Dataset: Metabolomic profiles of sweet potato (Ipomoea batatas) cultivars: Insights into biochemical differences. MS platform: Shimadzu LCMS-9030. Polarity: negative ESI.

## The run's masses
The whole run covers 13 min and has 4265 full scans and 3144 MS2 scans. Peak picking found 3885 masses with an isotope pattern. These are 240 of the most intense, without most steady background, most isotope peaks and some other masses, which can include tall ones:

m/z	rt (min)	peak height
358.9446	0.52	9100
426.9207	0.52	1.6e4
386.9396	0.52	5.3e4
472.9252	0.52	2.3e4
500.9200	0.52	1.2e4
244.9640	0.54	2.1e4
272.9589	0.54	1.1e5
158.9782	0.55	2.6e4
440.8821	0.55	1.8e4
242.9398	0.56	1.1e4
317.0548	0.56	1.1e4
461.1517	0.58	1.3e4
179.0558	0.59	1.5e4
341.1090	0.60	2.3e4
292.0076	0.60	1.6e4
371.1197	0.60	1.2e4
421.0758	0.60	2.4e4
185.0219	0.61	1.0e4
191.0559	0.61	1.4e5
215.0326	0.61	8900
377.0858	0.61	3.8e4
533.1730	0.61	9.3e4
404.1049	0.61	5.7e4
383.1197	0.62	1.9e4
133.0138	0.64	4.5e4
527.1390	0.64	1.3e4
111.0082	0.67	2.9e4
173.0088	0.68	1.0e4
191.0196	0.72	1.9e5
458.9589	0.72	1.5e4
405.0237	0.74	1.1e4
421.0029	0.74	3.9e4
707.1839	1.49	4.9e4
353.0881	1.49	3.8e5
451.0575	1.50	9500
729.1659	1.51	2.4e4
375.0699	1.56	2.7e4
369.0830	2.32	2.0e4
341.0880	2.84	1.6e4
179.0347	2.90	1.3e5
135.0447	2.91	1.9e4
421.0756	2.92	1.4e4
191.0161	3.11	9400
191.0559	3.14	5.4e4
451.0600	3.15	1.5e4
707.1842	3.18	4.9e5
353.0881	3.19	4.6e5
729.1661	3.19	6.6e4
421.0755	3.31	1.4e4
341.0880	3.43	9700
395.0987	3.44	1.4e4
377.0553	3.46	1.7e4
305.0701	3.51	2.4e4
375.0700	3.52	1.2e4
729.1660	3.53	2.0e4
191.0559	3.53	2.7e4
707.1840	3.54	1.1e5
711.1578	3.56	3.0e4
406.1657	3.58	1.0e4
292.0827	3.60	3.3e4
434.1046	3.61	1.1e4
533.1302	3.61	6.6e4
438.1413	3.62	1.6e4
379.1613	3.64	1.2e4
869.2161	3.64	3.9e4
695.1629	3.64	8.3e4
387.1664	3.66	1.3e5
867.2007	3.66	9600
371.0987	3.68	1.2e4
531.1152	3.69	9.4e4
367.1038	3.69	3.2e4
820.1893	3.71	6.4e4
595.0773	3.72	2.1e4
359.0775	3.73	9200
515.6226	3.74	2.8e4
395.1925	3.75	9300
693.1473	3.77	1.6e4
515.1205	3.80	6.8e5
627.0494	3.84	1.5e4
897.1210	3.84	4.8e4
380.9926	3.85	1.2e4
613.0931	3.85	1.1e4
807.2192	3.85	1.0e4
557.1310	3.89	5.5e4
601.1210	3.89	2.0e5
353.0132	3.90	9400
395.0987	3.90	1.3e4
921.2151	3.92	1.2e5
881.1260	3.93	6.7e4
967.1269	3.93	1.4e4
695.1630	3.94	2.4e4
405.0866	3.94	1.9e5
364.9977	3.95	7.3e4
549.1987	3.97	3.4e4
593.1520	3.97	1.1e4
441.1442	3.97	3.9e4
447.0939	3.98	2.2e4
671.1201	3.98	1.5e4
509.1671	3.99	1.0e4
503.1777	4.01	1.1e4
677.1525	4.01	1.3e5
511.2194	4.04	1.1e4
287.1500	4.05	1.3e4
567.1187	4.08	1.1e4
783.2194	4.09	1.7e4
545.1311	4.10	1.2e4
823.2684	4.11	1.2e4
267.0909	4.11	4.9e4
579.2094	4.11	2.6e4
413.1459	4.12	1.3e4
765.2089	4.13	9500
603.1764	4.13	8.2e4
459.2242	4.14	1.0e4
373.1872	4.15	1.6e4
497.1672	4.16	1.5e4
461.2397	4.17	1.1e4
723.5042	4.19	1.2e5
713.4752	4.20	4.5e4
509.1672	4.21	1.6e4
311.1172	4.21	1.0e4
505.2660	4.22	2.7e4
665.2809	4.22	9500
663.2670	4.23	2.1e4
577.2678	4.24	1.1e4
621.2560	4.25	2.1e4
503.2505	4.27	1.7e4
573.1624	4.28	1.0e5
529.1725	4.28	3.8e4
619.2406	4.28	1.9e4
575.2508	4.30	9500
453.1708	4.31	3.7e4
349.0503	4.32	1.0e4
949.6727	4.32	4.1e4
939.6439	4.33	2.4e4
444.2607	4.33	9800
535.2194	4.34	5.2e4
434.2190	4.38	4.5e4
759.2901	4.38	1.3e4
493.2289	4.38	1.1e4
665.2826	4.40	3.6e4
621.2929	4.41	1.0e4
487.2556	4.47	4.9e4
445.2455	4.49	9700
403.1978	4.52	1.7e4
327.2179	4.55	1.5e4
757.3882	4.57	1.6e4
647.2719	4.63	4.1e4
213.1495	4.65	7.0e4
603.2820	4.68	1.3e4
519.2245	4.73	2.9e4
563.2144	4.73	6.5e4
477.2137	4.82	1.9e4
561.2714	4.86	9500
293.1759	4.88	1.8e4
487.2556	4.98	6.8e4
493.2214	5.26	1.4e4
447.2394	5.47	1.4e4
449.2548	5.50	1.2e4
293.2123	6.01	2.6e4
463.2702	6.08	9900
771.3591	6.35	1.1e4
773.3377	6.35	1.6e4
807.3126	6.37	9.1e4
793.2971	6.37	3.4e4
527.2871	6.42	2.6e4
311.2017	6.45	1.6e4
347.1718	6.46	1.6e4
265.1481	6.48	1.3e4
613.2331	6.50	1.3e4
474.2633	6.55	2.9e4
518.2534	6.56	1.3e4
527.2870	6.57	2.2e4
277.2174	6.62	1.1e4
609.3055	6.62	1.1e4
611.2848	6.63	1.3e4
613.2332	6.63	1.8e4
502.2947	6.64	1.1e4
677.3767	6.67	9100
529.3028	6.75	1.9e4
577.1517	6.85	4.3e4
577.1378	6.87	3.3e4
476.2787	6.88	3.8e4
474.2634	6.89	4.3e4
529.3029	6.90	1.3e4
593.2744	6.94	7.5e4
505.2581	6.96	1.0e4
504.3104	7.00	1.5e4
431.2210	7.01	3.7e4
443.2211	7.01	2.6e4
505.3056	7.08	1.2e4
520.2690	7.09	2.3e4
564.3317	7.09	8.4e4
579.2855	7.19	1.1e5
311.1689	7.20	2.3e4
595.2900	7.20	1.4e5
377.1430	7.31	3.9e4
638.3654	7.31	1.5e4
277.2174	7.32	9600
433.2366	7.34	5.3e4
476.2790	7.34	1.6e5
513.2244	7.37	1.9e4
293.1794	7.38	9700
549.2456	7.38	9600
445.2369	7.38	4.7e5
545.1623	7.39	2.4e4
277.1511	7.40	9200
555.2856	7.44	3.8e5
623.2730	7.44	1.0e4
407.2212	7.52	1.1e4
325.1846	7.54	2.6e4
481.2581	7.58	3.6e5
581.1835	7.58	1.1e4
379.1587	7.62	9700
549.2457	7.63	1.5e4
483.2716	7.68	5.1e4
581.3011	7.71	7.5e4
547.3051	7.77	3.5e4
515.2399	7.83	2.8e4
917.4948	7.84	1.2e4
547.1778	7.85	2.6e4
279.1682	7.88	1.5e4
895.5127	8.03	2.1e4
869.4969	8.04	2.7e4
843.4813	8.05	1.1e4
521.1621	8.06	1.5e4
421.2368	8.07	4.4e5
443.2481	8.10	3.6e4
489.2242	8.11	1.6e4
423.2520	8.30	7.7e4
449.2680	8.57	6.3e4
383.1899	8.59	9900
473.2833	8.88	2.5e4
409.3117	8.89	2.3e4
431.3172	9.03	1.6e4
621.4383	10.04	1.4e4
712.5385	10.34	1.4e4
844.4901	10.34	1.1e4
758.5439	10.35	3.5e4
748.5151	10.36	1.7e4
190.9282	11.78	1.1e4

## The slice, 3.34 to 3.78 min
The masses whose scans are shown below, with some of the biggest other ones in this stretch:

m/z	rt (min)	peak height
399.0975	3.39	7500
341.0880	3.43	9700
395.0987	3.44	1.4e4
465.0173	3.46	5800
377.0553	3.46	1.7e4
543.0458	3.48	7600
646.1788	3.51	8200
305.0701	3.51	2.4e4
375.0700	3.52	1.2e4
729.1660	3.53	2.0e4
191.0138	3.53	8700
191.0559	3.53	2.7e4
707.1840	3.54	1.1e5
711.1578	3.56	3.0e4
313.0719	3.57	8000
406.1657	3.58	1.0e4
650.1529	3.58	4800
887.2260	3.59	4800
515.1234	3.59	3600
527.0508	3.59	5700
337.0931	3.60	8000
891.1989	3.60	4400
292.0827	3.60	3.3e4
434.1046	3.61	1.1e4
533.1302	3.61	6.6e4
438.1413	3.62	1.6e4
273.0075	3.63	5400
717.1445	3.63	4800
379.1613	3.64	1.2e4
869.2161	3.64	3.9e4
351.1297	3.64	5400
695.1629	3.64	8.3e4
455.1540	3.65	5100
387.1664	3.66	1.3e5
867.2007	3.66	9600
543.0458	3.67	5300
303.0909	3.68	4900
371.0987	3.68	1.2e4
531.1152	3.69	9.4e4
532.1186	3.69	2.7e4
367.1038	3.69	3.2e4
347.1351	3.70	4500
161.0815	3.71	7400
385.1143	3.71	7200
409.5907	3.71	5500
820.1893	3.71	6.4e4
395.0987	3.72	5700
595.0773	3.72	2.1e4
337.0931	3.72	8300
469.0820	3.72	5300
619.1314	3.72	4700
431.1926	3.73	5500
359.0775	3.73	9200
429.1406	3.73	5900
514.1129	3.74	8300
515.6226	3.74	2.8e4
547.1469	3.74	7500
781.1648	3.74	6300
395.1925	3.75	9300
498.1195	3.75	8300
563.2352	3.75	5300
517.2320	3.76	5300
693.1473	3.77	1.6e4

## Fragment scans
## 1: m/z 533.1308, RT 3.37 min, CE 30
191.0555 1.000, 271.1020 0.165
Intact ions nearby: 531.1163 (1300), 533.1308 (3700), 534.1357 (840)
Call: Best ion formula, uncertain: C25H25O13-.
Peak assignments:
191.0555: C7H11O6-

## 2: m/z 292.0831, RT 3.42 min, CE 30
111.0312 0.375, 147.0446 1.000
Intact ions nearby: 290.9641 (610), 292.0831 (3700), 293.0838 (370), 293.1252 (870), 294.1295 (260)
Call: The ion is C14H14NO6-.
Peak assignments:
147.0446: C9H7O2-

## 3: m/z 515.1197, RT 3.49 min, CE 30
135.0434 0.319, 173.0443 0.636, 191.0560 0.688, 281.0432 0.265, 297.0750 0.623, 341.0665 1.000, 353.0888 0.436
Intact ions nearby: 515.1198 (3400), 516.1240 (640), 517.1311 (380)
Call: Likely formula C25H24O12 ([M-H]-, ion C25H23O12-).
Peak assignments:
173.0443: C7H9O5-
191.0560: C7H11O6-
297.0750: C17H13O5-
341.0665: C18H13O7-

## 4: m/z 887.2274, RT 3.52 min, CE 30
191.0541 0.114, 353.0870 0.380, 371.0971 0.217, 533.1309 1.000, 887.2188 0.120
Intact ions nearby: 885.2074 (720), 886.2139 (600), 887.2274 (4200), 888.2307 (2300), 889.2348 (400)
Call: Best ion formula, uncertain: C41H43O22-.
Peak assignments:
353.0870: C16H17O9-
371.0971: C16H19O10-
533.1309: C25H25O13-
887.2188: precursor

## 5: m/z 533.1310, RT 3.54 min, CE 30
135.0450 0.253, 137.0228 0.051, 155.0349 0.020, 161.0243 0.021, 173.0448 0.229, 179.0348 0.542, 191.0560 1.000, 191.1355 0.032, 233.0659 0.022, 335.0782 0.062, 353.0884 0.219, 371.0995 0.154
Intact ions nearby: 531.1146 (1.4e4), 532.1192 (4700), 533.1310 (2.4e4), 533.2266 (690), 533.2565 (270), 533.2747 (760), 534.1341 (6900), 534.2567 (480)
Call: The ion is C25H25O13-. Class: Organooxygen compounds.
Peak assignments:
135.0450: C8H7O2-
173.0448: C7H9O5-
179.0348: C9H7O4-
191.0560: C7H11O6-
353.0884: C16H17O9-

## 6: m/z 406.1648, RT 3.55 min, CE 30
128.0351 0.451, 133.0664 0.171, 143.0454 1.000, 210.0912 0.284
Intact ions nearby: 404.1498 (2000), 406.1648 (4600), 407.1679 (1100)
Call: Likely formula C16H29N3O7S ([M-H]-, ion C16H28N3O7S-). Class: Carboxylic acids and derivatives.
Peak assignments:
128.0351: C5H6NO3-
133.0664: C9H9O-
143.0454: C5H7N2O3-
Candidates for C16H29N3O7S [M-H]-, with the chance of each:
CCCC(CCO)SCC(NC(=O)CCC(N)C(=O)O)C(=O)NCC(=O)O (0.13)
not listed (0.87)

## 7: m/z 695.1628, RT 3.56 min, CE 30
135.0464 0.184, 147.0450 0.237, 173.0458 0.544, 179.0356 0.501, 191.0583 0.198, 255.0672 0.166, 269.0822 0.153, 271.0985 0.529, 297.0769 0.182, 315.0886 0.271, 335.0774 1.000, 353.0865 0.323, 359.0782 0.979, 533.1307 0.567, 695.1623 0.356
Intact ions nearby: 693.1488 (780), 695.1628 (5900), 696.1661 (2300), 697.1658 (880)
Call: The ion is C34H31O16-. Class: Organooxygen compounds.
Peak assignments:
147.0450: C9H7O2-
173.0458: C7H9O5-
179.0356: C9H7O4-
269.0822: C16H13O4-
297.0769: C17H13O5-
335.0774: C16H15O8-
353.0865: C16H17O9-
533.1307: C25H25O13-
695.1623: precursor

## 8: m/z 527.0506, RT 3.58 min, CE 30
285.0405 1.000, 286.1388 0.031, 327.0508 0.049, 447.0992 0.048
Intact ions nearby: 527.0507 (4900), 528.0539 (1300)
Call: Best ion formula, uncertain: C21H19O14S-.
Peak assignments:
285.0405: C15H9O6-
327.0508: C17H11O7-
Candidates for C21H20O14S [M-H]-, with the chance of each:
Luteolin 7-sulfate-3'-glucoside, O=c1cc(-c2ccc(O)c(OC3OC(CO)C(O)C(O)C3O)c2)oc2cc(OS(=O)(=O)O)cc(O)c12 (0.12)
not listed (0.88)

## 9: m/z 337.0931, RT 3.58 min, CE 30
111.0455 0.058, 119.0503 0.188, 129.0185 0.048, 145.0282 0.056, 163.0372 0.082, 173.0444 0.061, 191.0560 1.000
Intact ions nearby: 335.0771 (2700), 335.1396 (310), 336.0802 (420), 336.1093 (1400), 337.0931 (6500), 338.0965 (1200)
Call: [M-H]- of C16H18O8; probably O=C(C=Cc1ccc(O)cc1)OC1CC(O)(C(=O)O)CC(O)C1O or a near isomer. Class: Organooxygen compounds.
Peak assignments:
111.0455: C6H7O2-
119.0503: C8H7O-
129.0185: C5H5O4-
173.0444: C7H9O5-
191.0560: C7H11O6-
Candidates for C16H18O8 [M-H]-, with the chance of each:
O=C(C=Cc1ccc(O)cc1)OC1CC(O)(C(=O)O)CC(O)C1O (0.28)
O=C(C=Cc1ccc(O)cc1)OC1(C(=O)O)CC(O)C(O)C(O)C1 (0.13)
4-P-Coumaroylquinic acid, O=C(C=Cc1ccc(O)cc1)OC1C(O)CC(O)(C(=O)O)CC1O (0.03)
O=C(C=Cc1ccc(O)cc1)OC(=O)C1(O)CC(O)C(O)C(O)C1 (0.03)
not listed (0.53)

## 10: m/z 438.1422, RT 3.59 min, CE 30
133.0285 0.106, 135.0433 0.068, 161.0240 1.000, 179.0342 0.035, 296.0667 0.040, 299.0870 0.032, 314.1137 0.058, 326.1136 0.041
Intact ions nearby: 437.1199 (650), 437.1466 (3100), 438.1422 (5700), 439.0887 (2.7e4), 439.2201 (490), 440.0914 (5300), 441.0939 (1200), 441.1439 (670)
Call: Unknown.

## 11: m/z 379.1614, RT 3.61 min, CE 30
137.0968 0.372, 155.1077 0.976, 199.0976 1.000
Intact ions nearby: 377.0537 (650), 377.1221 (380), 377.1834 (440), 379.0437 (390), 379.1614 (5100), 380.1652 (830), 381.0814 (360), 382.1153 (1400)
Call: Likely formula C16H28O10 ([M-H]-, ion C16H27O10-). Class: Fatty Acyls.
Peak assignments:
137.0968: C9H13O-
155.1077: C9H15O2-
199.0976: C10H15O4-

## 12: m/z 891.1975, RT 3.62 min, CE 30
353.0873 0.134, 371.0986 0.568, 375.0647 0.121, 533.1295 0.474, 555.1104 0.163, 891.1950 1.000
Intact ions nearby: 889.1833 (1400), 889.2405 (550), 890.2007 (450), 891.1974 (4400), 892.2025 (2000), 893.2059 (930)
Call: Best ion formula, uncertain: C41H40NaO21-. Another ion of the same compound would help confirm this.
Peak assignments:
353.0873: C16H17O9-
371.0986: C16H19O10-
533.1295: C25H25O13-
555.1104: C25H24NaO13-
891.1950: precursor

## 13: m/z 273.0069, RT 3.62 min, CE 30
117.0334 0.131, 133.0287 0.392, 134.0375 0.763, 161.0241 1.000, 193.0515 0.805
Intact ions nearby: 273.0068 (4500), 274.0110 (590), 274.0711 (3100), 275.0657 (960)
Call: Tentatively methyl 3-(4-hydroxy-3-sulfooxyphenyl)prop-2-enoate, COC(=O)C=Cc1ccc(O)c(OS(=O)(=O)O)c1 or a related isomer (C10H10O7S, [M-H]-). Class: Cinnamic acids and derivatives.
Peak assignments:
117.0334: C8H5O-
133.0287: C8H5O2-
134.0375: C8H6O2-•
161.0241: C9H5O3-
Candidates for C10H10O7S [M-H]-, with the chance of each:
methyl 3-(4-hydroxy-3-sulfooxyphenyl)prop-2-enoate, COC(=O)C=Cc1ccc(O)c(OS(=O)(=O)O)c1 (0.08)
methyl 3-(3-hydroxy-4-sulfooxyphenyl)prop-2-enoate, COC(=O)C=Cc1ccc(OS(=O)(=O)O)c(O)c1 (0.06)
not listed (0.86)

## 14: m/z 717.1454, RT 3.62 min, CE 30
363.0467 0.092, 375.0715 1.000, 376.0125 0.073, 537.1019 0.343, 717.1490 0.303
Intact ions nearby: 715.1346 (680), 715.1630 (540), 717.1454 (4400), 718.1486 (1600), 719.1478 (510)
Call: Likely formula C34H32O16 ([M+Na-2H]-, ion C34H30NaO16-). Class: Organooxygen compounds. Another ion of the same compound would help confirm this.
Peak assignments:
363.0467: C18H12NaO7-
375.0715: C18H15O9-
717.1490: precursor

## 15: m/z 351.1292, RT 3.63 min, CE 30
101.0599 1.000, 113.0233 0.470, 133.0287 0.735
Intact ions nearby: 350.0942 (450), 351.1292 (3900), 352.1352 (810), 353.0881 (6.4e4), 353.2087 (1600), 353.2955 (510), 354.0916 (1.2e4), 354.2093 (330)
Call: Best ion formula, uncertain: C14H23O10-. A better scan would help confirm this.
Peak assignments:
101.0599: C5H9O2-
113.0233: C5H5O3-
133.0287: C8H5O2-

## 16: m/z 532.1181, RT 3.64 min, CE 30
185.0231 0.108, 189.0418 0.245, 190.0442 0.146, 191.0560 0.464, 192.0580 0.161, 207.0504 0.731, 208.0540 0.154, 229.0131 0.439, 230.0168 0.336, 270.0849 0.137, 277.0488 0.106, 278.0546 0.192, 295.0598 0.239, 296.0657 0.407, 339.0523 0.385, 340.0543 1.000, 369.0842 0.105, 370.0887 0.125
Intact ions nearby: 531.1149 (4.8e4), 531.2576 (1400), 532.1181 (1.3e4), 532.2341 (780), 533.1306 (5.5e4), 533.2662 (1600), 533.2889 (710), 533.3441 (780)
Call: Best ion formula, uncertain: C25H23O13-. What was isolated is the M+1 isotope of that ion.

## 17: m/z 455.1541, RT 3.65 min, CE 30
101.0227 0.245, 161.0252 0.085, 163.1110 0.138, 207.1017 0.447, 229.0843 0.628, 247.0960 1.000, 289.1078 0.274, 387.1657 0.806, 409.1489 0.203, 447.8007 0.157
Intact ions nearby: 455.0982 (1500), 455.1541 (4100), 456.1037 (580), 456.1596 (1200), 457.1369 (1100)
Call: The ion is C19H28NaO11-. Another ion of the same compound would help confirm this.
Peak assignments:
101.0227: C2H6NaO3-
163.1110: C9H16NaO-
207.1017: C12H15O3-
229.0843: C12H14NaO3-
289.1078: C16H17O5-
387.1657: C18H27O9- (CHNaO2 lost)
409.1489: C18H26NaO9- (CH2O2 lost)

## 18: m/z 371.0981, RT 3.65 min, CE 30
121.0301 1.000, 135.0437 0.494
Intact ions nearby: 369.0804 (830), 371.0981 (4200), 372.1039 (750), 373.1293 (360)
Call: Best ion formula, uncertain: C16H19O10-. A better scan would help confirm this.
Peak assignments:
121.0301: C7H5O2-

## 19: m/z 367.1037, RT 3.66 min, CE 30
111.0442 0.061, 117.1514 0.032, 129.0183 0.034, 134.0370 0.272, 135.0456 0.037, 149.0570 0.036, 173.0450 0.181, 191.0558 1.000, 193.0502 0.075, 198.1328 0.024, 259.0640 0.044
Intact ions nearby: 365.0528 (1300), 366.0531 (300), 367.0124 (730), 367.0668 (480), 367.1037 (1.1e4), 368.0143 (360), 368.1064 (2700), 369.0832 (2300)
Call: The ion is C17H19O9-. Class: Organooxygen compounds.
Peak assignments:
111.0442: C6H7O2-
134.0370: C8H6O2-•
173.0450: C7H9O5-
191.0558: C7H11O6-
193.0502: C10H9O4-

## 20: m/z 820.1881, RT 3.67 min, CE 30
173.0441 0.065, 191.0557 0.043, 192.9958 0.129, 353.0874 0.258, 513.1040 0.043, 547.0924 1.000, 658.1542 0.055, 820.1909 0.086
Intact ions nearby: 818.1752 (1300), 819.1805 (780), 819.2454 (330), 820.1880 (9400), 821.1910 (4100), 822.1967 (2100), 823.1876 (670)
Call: Best ion formula, uncertain: C35H38N3O18S-.
Peak assignments:
191.0557: C7H11O6-
192.9958: C9H5O3S-
820.1909: precursor

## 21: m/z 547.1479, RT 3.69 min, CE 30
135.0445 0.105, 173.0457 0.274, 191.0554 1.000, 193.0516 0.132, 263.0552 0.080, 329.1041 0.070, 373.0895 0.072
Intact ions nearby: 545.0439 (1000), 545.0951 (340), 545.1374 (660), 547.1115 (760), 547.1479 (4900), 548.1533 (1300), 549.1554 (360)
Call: Likely formula C26H28O13 ([M-H]-, ion C26H27O13-). Class: Organooxygen compounds.
Peak assignments:
135.0445: C8H7O2-
173.0457: C7H9O5-
191.0554: C7H11O6-
263.0552: C13H11O6-
Candidates for C26H28O13 [M-H]-, with the chance of each:
COC(CC(=O)OC1CC(OC(=O)C=Cc2ccc(O)c(O)c2)(C(=O)O)CC(O)C1O)c1ccc(O)c(O)c1 (0.13)
COC(CC(=O)OC1(C(=O)O)CC(O)C(O)C(OC(=O)C=Cc2ccc(O)c(O)c2)C1)c1ccc(O)c(O)c1 (0.06)
not listed (0.81)

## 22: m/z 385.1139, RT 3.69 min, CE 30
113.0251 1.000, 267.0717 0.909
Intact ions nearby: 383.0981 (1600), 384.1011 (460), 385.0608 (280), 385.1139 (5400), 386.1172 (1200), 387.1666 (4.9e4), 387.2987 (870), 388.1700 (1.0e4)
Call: Best ion formula, uncertain: C17H21O10-. A better scan would help confirm this.
Peak assignments:
113.0251: C5H5O3-
267.0717: C9H15O9-

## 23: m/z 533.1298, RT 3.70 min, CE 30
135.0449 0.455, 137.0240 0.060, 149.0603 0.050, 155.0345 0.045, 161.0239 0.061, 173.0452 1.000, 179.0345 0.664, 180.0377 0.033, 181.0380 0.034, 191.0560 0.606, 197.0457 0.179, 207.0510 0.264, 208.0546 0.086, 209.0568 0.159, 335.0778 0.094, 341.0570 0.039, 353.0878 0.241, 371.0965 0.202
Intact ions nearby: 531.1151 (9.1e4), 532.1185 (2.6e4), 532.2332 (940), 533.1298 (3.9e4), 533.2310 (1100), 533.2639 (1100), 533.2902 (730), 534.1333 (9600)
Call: Elutes with scan 7, which has this ion among its fragments, so it may be a piece formed before the scan. Without that clue: Likely formula C25H26O13 ([M-H]-, ion C25H25O13-). Class: Organooxygen compounds.
Peak assignments:
135.0449: C8H7O2-
137.0240: C7H5O3-
149.0603: C9H9O2-
155.0345: C7H7O4-
161.0239: C9H5O3-
173.0452: C7H9O5-
179.0345: C9H7O4-
191.0560: C7H11O6-
197.0457: C9H9O5-
207.0510: C7H11O7-
335.0778: C16H15O8-
353.0878: C16H17O9-
371.0965: C16H19O10-

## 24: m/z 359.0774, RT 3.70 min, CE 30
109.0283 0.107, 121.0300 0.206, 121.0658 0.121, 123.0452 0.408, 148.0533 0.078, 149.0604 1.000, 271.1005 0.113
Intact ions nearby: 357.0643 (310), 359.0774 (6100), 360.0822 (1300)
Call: Best ion formula, uncertain: C18H15O8-.
Peak assignments:
121.0300: C7H5O2-
121.0658: C8H9O-
123.0452: C7H7O2-
149.0604: C9H9O2-

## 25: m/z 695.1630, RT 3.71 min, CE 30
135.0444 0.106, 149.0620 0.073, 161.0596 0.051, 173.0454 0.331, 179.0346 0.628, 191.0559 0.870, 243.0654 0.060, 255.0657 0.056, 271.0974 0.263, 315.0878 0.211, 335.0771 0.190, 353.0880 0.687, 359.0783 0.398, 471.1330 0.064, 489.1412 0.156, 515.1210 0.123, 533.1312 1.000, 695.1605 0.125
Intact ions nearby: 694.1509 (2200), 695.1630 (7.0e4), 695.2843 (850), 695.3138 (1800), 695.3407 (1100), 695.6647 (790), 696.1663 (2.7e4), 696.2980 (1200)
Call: Comes out with scan 14, and the two masses fit one molecule, C34H32O16, as [M+Na-2H]- there and [M-H]- here. That would make the ion C34H31O16-.
Peak assignments:
135.0444: C8H7O2-
161.0596: C10H9O2-
173.0454: C7H9O5-
179.0346: C9H7O4-
191.0559: C7H11O6-
243.0654: C14H11O4-
255.0657: C15H11O4-
271.0974: C16H15O4-
315.0878: C17H15O6-
335.0771: C16H15O8-
353.0880: C16H17O9-
489.1412: C24H25O11-
533.1312: C25H25O13-
695.1605: precursor
Candidates for C34H32O16 [M-H]-, with the chance of each:
O=C(C=Cc1ccc(O)c(O)c1)OC1CC(O)(C(=O)O)CC(O)C1OC(=O)C1C(c2ccc(O)c(O)c2)C(C(=O)O)C1c1ccc(O)c(O)c1 (in silico) (0.06)
O=C(C=Cc1ccc(O)c(O)c1)OC1C(O)CC(O)(C(=O)O)CC1OC(=O)C1C(c2ccc(O)c(O)c2)C(C(=O)O)C1c1ccc(O)c(O)c1 (in silico) (0.06)
not listed (0.88)

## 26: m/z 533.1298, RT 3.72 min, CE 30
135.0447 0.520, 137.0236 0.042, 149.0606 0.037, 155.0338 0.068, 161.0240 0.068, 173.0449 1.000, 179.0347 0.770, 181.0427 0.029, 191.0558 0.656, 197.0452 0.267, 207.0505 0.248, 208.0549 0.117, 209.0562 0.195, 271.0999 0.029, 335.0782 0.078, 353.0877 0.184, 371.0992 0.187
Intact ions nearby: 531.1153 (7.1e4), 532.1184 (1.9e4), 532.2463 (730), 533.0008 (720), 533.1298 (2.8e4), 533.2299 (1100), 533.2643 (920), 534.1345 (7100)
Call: Comes out with scan 7, whose fragments include this mass, so it may be a piece broken off in the ion source. Without that clue: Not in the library, but it fragments like 3,4-di-O-caffeoylquinic acid (O=C(C=Cc1ccc(O)c(O)c1)OC1CC(O)(C(=O)O)CC(O)C1OC(=O)C=Cc1ccc(O)c(O)c1) offset by +18.0106 = +H2O. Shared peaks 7, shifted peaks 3. Ion formula C25H25O13-. Treat the relationship as a lead only.
Peak assignments:
135.0447: C8H7O2-
137.0236: C7H5O3-
149.0606: C9H9O2-
155.0338: C7H7O4-
161.0240: C9H5O3-
173.0449: C7H9O5-
179.0347: C9H7O4-
191.0558: C7H11O6-
197.0452: C9H9O5-
353.0877: C16H17O9-
371.0992: C16H19O10-

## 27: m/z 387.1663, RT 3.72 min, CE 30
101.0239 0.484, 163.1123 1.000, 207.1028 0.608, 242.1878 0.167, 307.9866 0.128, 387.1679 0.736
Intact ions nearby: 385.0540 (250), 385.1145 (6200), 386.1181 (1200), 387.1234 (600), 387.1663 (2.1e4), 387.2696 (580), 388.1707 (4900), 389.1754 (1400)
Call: Precursor loses C6H12O6 to 207.1028. Tentative formulas, best first: C18H27O9-, score 0.86. If right, neutral C18H28O9, [M-H]-. Under C18H27O9-: assigned product ions: 207.1028 C12H15O3-, 163.1123 C11H15O-, 101.0239 C4H5O3-.

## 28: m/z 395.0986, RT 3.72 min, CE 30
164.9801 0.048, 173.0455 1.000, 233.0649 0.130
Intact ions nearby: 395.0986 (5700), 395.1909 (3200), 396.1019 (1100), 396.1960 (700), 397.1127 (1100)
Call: The ion is C18H19O10-.
Peak assignments:
173.0455: C7H9O5-
Candidates for C18H20O10 [M-H]-, with the chance of each:
CC(=O)OC1C(O)CC(O)(C(=O)O)CC1OC(=O)C=Cc1ccc(O)c(O)c1 (0.28)
CC(=O)OC1CC(O)(C(=O)O)CC(OC(=O)C=Cc2ccc(O)c(O)c2)C1O (0.03)
not listed (0.69)

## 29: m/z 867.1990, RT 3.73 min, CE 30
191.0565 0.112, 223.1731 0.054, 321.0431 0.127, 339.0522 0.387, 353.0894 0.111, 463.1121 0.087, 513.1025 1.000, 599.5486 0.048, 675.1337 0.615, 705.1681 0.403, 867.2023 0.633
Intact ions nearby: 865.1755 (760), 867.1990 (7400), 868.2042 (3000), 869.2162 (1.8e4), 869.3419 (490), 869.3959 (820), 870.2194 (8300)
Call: Best ion formula, uncertain: C41H39O21-.
Peak assignments:
191.0565: C7H11O6-
513.1025: C25H21O12-
675.1337: C34H27O15-
705.1681: C32H33O18-
867.2023: precursor

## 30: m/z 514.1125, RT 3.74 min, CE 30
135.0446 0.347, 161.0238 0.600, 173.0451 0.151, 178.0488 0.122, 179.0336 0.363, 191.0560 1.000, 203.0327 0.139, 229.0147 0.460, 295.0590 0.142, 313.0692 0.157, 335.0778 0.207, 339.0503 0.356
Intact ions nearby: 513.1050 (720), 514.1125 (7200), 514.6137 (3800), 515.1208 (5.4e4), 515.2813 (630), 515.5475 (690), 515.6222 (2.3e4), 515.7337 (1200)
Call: Likely multiply charged ion. Another ion of the same compound would help confirm this.

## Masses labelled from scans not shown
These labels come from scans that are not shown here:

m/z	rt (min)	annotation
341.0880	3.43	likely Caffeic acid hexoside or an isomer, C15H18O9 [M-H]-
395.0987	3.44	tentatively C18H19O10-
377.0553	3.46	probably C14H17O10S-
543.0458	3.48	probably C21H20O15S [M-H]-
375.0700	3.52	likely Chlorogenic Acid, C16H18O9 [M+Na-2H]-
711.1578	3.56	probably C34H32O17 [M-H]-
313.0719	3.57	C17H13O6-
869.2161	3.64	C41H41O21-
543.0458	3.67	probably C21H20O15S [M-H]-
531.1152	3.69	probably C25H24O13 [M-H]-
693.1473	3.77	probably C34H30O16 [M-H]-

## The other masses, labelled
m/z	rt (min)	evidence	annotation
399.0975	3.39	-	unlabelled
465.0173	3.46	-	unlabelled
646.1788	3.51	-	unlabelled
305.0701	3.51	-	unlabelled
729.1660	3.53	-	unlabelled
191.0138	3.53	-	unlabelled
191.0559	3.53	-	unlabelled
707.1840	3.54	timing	probably [2M-H]- of the molecule that gives 375.0700 (likely Chlorogenic Acid)
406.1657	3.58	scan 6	probably C16H29N3O7S [M-H]-
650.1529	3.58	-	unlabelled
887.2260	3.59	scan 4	tentatively C41H43O22-
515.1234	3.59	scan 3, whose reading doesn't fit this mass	unlabelled
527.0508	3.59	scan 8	tentatively C21H19O14S-
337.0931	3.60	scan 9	likely O=C(C=Cc1ccc(O)cc1)OC1CC(O)(C(=O)O)CC(O)C1O or an isomer, C16H18O8 [M-H]-
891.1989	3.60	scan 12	tentatively C41H40NaO21-
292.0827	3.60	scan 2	C14H14NO6-
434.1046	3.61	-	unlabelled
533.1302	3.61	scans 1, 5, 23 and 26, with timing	C25H25O13-, probably an in-source fragment of the molecule that gives 695.1629 (C34H32O16)
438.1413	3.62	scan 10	unlabelled
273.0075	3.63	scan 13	tentatively methyl 3-(4-hydroxy-3-sulfooxyphenyl)prop-2-enoate or an isomer, C10H10O7S [M-H]-
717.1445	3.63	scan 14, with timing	probably [M+Na-2H]- of the molecule that gives 695.1629 (C34H32O16)
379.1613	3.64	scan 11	probably C16H28O10 [M-H]-
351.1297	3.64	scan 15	tentatively C14H23O10-
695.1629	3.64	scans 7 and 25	probably C34H32O16 [M-H]-
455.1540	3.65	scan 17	probably C19H28NaO11-
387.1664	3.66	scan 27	unlabelled
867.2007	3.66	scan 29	tentatively C41H39O21-
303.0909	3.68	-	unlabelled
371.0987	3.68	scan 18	tentatively C16H19O10-
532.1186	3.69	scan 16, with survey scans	probably an isotope peak of 531.1152
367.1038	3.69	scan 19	C17H19O9-
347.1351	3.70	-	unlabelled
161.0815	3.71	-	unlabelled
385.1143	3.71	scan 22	tentatively C17H21O10-
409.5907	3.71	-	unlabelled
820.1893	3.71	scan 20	tentatively C35H38N3O18S-
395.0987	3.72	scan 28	C18H19O10-
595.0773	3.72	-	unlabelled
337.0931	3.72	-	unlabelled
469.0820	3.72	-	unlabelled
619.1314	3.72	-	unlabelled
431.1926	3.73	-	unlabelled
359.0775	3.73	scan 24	tentatively C18H15O8-
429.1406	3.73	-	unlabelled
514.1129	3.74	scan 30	probably a multiply charged ion
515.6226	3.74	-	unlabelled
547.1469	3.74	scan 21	probably C26H28O13 [M-H]-
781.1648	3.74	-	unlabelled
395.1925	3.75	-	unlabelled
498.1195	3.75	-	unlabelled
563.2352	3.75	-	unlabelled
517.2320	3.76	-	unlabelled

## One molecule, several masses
- At 3.52 min, 2 masses probably come from one molecule, likely Chlorogenic Acid (C16H18O9): 375.0700 [M+Na-2H]- and 707.1840 [2M-H]-.
- At 3.64 min, 3 masses probably come from one molecule, C34H32O16: 695.1629 [M-H]-, 717.1445 [M+Na-2H]- and 533.1302 fragment.